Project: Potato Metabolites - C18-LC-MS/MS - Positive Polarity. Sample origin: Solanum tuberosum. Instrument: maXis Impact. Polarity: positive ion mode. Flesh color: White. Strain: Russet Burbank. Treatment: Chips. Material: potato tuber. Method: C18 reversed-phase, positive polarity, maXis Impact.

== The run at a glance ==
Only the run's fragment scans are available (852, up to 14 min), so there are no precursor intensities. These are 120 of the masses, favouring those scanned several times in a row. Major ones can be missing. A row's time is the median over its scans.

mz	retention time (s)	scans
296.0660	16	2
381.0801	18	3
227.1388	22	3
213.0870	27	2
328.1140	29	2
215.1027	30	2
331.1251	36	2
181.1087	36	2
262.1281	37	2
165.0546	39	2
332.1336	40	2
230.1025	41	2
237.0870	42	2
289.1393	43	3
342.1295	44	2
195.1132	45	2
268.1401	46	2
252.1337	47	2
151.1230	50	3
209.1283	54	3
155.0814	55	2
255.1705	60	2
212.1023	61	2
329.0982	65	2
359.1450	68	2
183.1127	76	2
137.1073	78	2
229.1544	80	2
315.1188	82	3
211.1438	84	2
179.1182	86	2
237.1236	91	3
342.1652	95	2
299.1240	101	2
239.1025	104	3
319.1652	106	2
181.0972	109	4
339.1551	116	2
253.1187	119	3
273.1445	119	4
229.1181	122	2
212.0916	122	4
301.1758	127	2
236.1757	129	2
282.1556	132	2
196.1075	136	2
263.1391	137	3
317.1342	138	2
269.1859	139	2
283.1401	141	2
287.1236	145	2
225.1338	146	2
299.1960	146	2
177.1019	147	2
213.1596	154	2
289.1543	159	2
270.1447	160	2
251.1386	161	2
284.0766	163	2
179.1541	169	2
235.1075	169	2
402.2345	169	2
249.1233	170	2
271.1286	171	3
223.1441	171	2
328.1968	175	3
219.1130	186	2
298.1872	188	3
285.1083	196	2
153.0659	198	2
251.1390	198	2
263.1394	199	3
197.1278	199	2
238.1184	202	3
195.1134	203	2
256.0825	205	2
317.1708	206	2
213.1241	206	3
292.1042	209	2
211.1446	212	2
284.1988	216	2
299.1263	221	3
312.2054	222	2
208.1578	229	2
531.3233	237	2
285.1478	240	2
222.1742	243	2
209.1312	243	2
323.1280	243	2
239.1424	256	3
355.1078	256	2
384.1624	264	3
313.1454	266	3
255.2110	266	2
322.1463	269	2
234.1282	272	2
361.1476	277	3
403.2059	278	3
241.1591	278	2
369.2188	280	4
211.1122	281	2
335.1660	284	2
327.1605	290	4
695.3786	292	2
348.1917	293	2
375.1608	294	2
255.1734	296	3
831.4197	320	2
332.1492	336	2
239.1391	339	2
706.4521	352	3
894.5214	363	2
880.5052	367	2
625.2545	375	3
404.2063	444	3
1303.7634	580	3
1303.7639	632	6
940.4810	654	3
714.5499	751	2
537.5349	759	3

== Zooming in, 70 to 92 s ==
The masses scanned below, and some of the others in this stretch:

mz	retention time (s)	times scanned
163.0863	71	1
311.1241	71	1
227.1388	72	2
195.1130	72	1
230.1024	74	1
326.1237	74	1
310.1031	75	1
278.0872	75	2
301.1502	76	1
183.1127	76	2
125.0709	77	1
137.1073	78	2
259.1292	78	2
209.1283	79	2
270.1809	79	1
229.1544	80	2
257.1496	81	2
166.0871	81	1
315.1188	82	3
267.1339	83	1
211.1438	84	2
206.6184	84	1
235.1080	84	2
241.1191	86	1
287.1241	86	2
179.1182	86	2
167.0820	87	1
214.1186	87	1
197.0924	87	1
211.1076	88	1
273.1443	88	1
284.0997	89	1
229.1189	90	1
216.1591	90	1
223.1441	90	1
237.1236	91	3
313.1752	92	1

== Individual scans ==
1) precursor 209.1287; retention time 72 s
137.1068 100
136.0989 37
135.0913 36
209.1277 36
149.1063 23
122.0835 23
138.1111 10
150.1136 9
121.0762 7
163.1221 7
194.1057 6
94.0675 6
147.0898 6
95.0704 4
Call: Composition C11H17N2O2+; not identified further.
Annotated peaks:
  209.1277: precursor
  163.1221: C10H15N2+
  149.1063: C9H13N2+
  137.1068: C8H13N2+
  136.0989: C8H12N2+•
  122.0835: C7H10N2+•
  121.0762: C7H9N2+

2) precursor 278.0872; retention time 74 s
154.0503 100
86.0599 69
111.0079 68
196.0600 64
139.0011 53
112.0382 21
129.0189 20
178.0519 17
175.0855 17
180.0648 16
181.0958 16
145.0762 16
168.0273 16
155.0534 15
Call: By mass alone: 154.0503 C7H8NO3+, 111.0079 C5H3O3+, 86.0599 C4H8NO+.

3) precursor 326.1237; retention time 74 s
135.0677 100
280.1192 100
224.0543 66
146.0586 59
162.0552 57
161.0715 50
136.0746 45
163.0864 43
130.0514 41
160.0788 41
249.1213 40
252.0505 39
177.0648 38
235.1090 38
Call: Losses from the precursor: CH2O2 to 280.1192, C6H12O6 to 146.0586.

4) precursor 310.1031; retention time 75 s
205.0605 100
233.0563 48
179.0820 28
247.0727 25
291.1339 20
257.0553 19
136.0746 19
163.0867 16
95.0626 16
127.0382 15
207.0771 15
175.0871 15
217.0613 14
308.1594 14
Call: Ion formula probably C13H16N3O6+.
Annotated peaks:
  257.0553: C13H9N2O4+
  247.0727: C12H11N2O4+
  233.0563: C11H9N2O4+
  217.0613: C11H9N2O3+
  207.0771: C10H11N2O3+
  205.0605: C10H9N2O3+
  179.0820: C9H11N2O2+
  175.0871: C10H11N2O+
  163.0867: C9H11N2O+
  136.0746: C8H10NO+
  127.0382: C6H7O3+

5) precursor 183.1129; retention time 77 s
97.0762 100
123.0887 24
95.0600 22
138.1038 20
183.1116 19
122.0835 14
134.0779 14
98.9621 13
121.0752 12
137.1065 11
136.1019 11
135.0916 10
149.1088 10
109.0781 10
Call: C9H15N2O2+; most likely C9H14N2O2 as [M+H]+. No structure assigned.
Annotated peaks:
  137.1065: C8H13N2+
  122.0835: C7H10N2+•
  121.0752: C7H9N2+
  97.0762: C5H9N2+
  95.0600: C5H7N2+

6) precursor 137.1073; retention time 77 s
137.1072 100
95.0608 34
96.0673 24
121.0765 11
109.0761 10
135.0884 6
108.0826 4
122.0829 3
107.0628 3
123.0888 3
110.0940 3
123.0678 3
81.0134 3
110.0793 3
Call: Composition C8H13N2+; not identified further. This scan alone may not settle the call.
Annotated peaks:
  137.1072: precursor
  121.0765: C7H9N2+
  109.0761: C6H9N2+
  95.0608: C5H7N2+

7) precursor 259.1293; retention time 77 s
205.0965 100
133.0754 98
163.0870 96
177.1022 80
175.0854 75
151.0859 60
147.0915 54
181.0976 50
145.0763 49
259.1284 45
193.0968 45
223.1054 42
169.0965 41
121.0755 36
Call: C11H19N2O5+; most likely C11H18N2O5 as [M+H]+. No structure assigned. Likely class: Diazines.
Annotated peaks:
  259.1284: precursor
  205.0965: C11H13N2O2+
  193.0968: C10H13N2O2+
  181.0976: C9H13N2O2+
  177.1022: C10H13N2O+
  175.0854: C10H11N2O+
  169.0965: C8H13N2O2+
  163.0870: C9H11N2O+
  151.0859: C8H11N2O+
  145.0763: C9H9N2+
  133.0754: C8H9N2+
  121.0755: C7H9N2+
Ranked candidates for C11H18N2O5 [M+H]+:
  4-[5-(2,3-dihydroxypropyl)pyrazin-2-yl]butane-1,2,3-triol, OCC(O)Cc1cnc(CC(O)C(O)CO)cn1: 19%
  4-[6-(2,3-dihydroxypropyl)pyrazin-2-yl]butane-1,2,3-triol, OCC(O)Cc1cncc(CC(O)C(O)CO)n1: 19%
  other: 62%

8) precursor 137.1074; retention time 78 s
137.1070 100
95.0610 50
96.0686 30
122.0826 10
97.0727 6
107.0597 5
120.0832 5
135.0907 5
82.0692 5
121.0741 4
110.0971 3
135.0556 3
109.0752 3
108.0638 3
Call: Composition C8H13N2+; not identified further.
Annotated peaks:
  137.1070: precursor
  122.0826: C7H10N2+•
  110.0971: C7H12N+
  109.0752: C6H9N2+
  107.0597: C6H7N2+
  95.0610: C5H7N2+

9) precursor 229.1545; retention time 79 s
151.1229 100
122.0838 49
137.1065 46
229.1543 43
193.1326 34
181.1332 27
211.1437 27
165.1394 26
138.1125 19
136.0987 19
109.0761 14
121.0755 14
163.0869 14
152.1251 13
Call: C11H21N2O3+; most likely C11H20N2O3 as [M+H]+. No structure assigned.
Annotated peaks:
  229.1543: precursor
  211.1437: C11H19N2O2+
  193.1326: C11H17N2O+
  181.1332: C10H17N2O+
  165.1394: C10H17N2+
  163.0869: C9H11N2O+
  151.1229: C9H15N2+
  137.1065: C8H13N2+
  136.0987: C8H12N2+•
  122.0838: C7H10N2+•
  121.0755: C7H9N2+
  109.0761: C6H9N2+

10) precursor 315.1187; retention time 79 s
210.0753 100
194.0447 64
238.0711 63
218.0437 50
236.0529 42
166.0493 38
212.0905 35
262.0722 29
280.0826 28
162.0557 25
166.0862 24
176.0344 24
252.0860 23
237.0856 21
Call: Composition C13H19N2O7+; not identified further.
Annotated peaks:
  280.0826: C13H14NO6+
  262.0722: C13H12NO5+
  252.0860: C12H14NO5+
  238.0711: C11H12NO5+
  237.0856: C11H13N2O4+
  218.0437: C11H8NO4+
  212.0905: C10H14NO4+
  210.0753: C10H12NO4+
  194.0447: C9H8NO4+
  166.0862: C9H12NO2+
  166.0493: C8H8NO3+
  162.0557: C9H8NO2+

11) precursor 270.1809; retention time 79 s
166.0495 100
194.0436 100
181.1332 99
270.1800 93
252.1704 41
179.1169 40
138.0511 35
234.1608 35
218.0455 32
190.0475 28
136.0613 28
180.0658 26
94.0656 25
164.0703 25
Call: Composition C13H24N3O3+; not identified further. This ion alone may not settle the call.

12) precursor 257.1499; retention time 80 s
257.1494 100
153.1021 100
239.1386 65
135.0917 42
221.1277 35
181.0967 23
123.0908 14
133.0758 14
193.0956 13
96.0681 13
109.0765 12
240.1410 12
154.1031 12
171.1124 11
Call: Ion formula probably C12H21N2O4+.
Annotated peaks:
  257.1494: precursor
  239.1386: C12H19N2O3+
  221.1277: C12H17N2O2+
  193.0956: C10H13N2O2+
  181.0967: C9H13N2O2+
  171.1124: C8H15N2O2+
  153.1021: C8H13N2O+
  133.0758: C8H9N2+
  123.0908: C7H11N2+
  109.0765: C6H9N2+
Ranked candidates for C12H20N2O4 [M+H]+:
  4-[5-(3,4-dihydroxybutyl)pyrazin-2-yl]butane-1,2-diol, OCC(O)CCc1cnc(CCC(O)CO)cn1: 12%
  other: 88%

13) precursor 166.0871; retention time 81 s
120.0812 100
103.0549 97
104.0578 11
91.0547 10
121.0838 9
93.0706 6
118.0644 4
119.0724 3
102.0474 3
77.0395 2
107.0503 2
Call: Level 2: Phenylalanine | C9H11NO2 | [M+H]+ | NC(Cc1ccccc1)C(=O)O. (Organic acids and derivatives / Carboxylic acids and derivatives).
Annotated peaks:
  120.0812: C8H10N+ phenylalanine immonium
  103.0549: C8H7+
  93.0706: C7H9+
  91.0547: C7H7+ benzyl/tropylium

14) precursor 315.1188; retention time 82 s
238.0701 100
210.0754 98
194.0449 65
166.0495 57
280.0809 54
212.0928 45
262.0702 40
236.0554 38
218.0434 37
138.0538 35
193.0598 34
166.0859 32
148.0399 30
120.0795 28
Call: Composition C13H19N2O7+; not identified further.
Annotated peaks:
  280.0809: C13H14NO6+
  262.0702: C13H12NO5+
  238.0701: C11H12NO5+
  236.0554: C11H10NO5+
  218.0434: C11H8NO4+
  212.0928: C10H14NO4+
  210.0754: C10H12NO4+
  194.0449: C9H8NO4+
  193.0598: C9H9N2O3+
  166.0859: C9H12NO2+
  166.0495: C8H8NO3+
  148.0399: C8H6NO2+
  138.0538: C7H8NO2+
  120.0795: C8H10N+

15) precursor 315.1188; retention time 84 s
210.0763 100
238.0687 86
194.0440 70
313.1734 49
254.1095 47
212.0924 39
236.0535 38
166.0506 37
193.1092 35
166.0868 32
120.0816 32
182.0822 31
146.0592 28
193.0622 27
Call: Composition C13H19N2O7+; not identified further. This scan alone may not settle the call.
Annotated peaks:
  236.0535: C11H10NO5+
  212.0924: C10H14NO4+
  210.0763: C10H12NO4+
  194.0440: C9H8NO4+
  193.1092: C11H15NO2+•
  182.0822: C9H12NO3+
  166.0868: C9H12NO2+
  166.0506: C8H8NO3+
  146.0592: C9H8NO+
  120.0816: C8H10N+

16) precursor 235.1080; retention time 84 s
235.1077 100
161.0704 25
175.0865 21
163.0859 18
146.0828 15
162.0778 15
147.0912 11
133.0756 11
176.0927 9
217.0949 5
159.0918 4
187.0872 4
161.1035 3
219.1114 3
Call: C12H15N2O3+; most likely C12H14N2O3 as [M+H]+. No structure assigned.
Annotated peaks:
  235.1077: precursor
  187.0872: C11H11N2O+
  175.0865: C10H11N2O+
  163.0859: C9H11N2O+
  162.0778: C9H10N2O+•
  161.0704: C9H9N2O+
  159.0918: C10H11N2+
  146.0828: C9H10N2+•
  133.0756: C8H9N2+

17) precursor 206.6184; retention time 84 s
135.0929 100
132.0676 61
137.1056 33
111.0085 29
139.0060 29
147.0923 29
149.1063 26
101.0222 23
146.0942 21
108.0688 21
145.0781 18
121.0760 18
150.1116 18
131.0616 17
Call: Unknown.

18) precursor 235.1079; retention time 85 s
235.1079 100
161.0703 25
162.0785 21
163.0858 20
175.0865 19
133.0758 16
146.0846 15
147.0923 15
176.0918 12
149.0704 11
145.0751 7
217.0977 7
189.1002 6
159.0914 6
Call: C12H15N2O3+; most likely C12H14N2O3 as [M+H]+. No structure assigned.
Annotated peaks:
  235.1079: precursor
  217.0977: C12H13N2O2+
  175.0865: C10H11N2O+
  163.0858: C9H11N2O+
  162.0785: C9H10N2O+•
  161.0703: C9H9N2O+
  159.0914: C10H11N2+
  149.0704: C8H9N2O+
  146.0846: C9H10N2+•
  145.0751: C9H9N2+
  133.0758: C8H9N2+

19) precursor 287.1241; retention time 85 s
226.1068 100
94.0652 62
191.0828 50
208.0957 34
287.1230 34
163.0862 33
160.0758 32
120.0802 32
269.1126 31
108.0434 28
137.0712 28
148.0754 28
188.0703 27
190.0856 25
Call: C12H19N2O6+; most likely C12H18N2O6 as [M+H]+. No structure assigned.
Annotated peaks:
  287.1230: precursor
  269.1126: C12H17N2O5+
  226.1068: C11H16NO4+
  208.0957: C11H14NO3+
  191.0828: C10H11N2O2+
  190.0856: C11H12NO2+
  188.0703: C11H10NO2+
  163.0862: C9H11N2O+
  160.0758: C10H10NO+
  148.0754: C9H10NO+
  137.0712: C7H9N2O+
  120.0802: C8H10N+
  108.0434: C6H6NO+
  94.0652: C6H8N+

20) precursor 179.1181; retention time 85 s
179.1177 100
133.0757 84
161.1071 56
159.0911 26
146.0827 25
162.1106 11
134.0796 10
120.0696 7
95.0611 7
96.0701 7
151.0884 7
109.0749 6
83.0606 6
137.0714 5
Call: Composition C10H15N2O+; not identified further.
Annotated peaks:
  179.1177: precursor
  161.1071: C10H13N2+
  146.0827: C9H10N2+•
  137.0714: C7H9N2O+
  133.0757: C8H9N2+
  109.0749: C6H9N2+
  95.0611: C5H7N2+
  83.0606: C4H7N2+

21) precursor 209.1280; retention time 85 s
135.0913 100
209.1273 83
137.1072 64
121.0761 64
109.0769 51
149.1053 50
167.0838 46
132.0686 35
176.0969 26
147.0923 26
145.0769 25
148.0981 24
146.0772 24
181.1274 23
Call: Composition C11H17N2O2+; not identified further. Much of the strong signal is not assigned to this ion.

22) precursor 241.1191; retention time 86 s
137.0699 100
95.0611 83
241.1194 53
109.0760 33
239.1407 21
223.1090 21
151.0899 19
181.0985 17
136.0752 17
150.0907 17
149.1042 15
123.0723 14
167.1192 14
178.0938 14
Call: Ion formula probably C11H17N2O4+.
Annotated peaks:
  241.1194: precursor
  223.1090: C11H15N2O3+
  150.0907: C9H12NO+
  137.0699: C7H9N2O+
  136.0752: C8H10NO+
  109.0760: C6H9N2+
  95.0611: C5H7N2+
Ranked candidates for C11H16N2O4 [M+H]+:
  COc1c(C2(C(O)C(=O)O)CC2)c(C)nn1C: 19%
  other: 81%

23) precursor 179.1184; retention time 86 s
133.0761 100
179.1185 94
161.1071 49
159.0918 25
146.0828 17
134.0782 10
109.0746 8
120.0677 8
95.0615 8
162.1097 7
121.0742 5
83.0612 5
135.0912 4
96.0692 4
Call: Composition C10H15N2O+; not identified further.
Annotated peaks:
  179.1185: precursor
  161.1071: C10H13N2+
  146.0828: C9H10N2+•
  133.0761: C8H9N2+
  95.0615: C5H7N2+
  83.0612: C4H7N2+

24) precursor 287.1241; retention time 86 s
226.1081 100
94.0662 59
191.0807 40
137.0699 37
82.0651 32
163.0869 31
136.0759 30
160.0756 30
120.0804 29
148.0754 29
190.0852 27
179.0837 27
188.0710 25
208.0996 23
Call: C12H19N2O6+; most likely C12H18N2O6 as [M+H]+. No structure assigned.
Annotated peaks:
  226.1081: C11H16NO4+
  191.0807: C10H11N2O2+
  190.0852: C11H12NO2+
  188.0710: C11H10NO2+
  163.0869: C9H11N2O+
  160.0756: C10H10NO+
  148.0754: C9H10NO+
  137.0699: C7H9N2O+
  136.0759: C8H10NO+
  120.0804: C8H10N+
  94.0662: C6H8N+
  82.0651: C5H8N+

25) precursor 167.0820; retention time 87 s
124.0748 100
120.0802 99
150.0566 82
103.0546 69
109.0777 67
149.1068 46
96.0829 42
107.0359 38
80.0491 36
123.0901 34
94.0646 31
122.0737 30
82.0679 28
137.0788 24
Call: C8H11N2O2+; most likely C8H10N2O2 as [M+H]+. No structure assigned.

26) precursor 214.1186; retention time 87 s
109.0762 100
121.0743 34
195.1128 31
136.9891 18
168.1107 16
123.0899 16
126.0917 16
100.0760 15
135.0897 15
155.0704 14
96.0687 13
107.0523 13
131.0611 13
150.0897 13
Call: Ion formula probably C9H16N3O3+.
Annotated peaks:
  155.0704: C8H11O3+
  131.0611: C8H7N2+
  126.0917: C7H12NO+
  109.0762: C6H9N2+
  100.0760: C5H10NO+

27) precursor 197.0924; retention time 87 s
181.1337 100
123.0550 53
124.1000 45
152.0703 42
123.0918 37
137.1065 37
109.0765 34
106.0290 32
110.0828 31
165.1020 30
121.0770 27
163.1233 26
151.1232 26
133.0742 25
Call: C9H13N2O3+; most likely C9H12N2O3 as [M+H]+. No structure assigned.
Annotated peaks:
  152.0703: C8H10NO2+
  123.0918: C7H11N2+
  123.0550: C6H7N2O+
  121.0770: C7H9N2+
  109.0765: C6H9N2+
  106.0290: C6H4NO+

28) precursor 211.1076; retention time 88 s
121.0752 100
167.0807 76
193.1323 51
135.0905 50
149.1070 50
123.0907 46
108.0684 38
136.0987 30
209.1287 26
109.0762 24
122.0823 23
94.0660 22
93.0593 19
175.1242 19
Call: C10H15N2O3+; most likely C10H14N2O3 as [M+H]+. No structure assigned.
Annotated peaks:
  167.0807: C8H11N2O2+
  149.1070: C9H13N2+
  136.0987: C8H12N2+•
  123.0907: C7H11N2+
  122.0823: C4H12NO3+
  121.0752: C7H9N2+
  109.0762: C6H9N2+
  108.0684: C6H8N2+•
  94.0660: C6H8N+

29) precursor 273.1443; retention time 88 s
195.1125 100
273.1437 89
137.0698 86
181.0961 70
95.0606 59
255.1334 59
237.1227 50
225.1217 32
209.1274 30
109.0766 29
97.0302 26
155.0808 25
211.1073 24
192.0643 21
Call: C12H21N2O5+; most likely C12H20N2O5 as [M+H]+. No structure assigned.
Annotated peaks:
  273.1437: precursor
  255.1334: C12H19N2O4+
  237.1227: C12H17N2O3+
  225.1217: C11H17N2O3+
  211.1073: C10H15N2O3+
  209.1274: C11H17N2O2+
  195.1125: C10H15N2O2+
  192.0643: C10H10NO3+
  181.0961: C9H13N2O2+
  155.0808: C7H11N2O2+
  137.0698: C7H9N2O+
  109.0766: C6H9N2+
  95.0606: C5H7N2+

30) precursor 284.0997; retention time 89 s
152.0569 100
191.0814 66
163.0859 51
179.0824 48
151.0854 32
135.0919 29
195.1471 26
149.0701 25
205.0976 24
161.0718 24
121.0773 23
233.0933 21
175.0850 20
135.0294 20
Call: Ion formula probably C10H14N5O5+. This scan alone may not settle the call.
Annotated peaks:
  191.0814: C8H9N5O+•
  179.0824: C9H11N2O2+
  163.0859: C9H11N2O+
  161.0718: C9H9N2O+
  152.0569: C5H6N5O+
  149.0701: C8H9N2O+

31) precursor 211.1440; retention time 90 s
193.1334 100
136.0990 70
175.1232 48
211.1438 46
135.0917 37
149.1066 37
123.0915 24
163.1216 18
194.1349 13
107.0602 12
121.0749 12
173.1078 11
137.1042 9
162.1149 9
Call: Elutes with scan 9, and together they fit one molecule, C11H20N2O3, as [M+H]+ there and [M+H-H2O]+ here. So this ion is probably C11H19N2O2+.
Annotated peaks:
  211.1438: precursor
  193.1334: C11H17N2O+
  175.1232: C11H15N2+
  163.1216: C10H15N2+
  149.1066: C9H13N2+
  136.0990: C8H12N2+•
  123.0915: C7H11N2+
  121.0749: C7H9N2+
  107.0602: C6H7N2+

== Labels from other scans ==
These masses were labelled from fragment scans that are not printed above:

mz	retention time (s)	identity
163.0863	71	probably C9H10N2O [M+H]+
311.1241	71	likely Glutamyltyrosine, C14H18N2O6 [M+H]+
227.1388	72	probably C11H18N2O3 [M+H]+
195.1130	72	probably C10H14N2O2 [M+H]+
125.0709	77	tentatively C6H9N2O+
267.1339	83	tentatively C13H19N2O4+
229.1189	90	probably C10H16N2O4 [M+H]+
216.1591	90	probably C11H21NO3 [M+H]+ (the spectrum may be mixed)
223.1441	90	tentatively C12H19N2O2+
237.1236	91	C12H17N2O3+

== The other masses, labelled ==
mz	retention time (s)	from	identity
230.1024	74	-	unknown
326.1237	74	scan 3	unknown
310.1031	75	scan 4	tentatively C13H16N3O6+
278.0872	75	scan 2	unknown
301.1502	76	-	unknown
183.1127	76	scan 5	probably C9H14N2O2 [M+H]+
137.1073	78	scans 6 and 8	probably C8H13N2+
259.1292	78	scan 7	probably C11H18N2O5 [M+H]+
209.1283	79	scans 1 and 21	C11H17N2O2+
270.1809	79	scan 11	probably C13H24N3O3+
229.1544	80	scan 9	probably C11H20N2O3 [M+H]+
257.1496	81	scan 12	tentatively C12H21N2O4+
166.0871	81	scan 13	putatively Phenylalanine, C9H11NO2 [M+H]+
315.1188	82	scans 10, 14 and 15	C13H19N2O7+
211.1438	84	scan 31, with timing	probably [M+H-H2O]+ of the molecule that gives 229.1544 (C11H20N2O3)
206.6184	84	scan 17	unknown
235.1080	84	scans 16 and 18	probably C12H14N2O3 [M+H]+
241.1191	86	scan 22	tentatively C11H17N2O4+
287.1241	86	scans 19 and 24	probably C12H18N2O6 [M+H]+
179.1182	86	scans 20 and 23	C10H15N2O+
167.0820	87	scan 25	probably C8H10N2O2 [M+H]+
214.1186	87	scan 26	tentatively C9H16N3O3+
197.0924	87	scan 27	probably C9H12N2O3 [M+H]+
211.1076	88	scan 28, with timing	probably [M+H-H2O]+ of the molecule that gives 229.1189 (C10H16N2O4)
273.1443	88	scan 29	probably C12H20N2O5 [M+H]+
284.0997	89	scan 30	tentatively C10H14N5O5+
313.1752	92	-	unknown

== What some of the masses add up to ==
- At 80 s, 2 masses probably come from one molecule, C11H20N2O3: 229.1544 [M+H]+ and 211.1438 [M+H-H2O]+.
- At 90 s, 2 masses probably come from one molecule, C10H16N2O4: 229.1189 [M+H]+ and 211.1076 [M+H-H2O]+.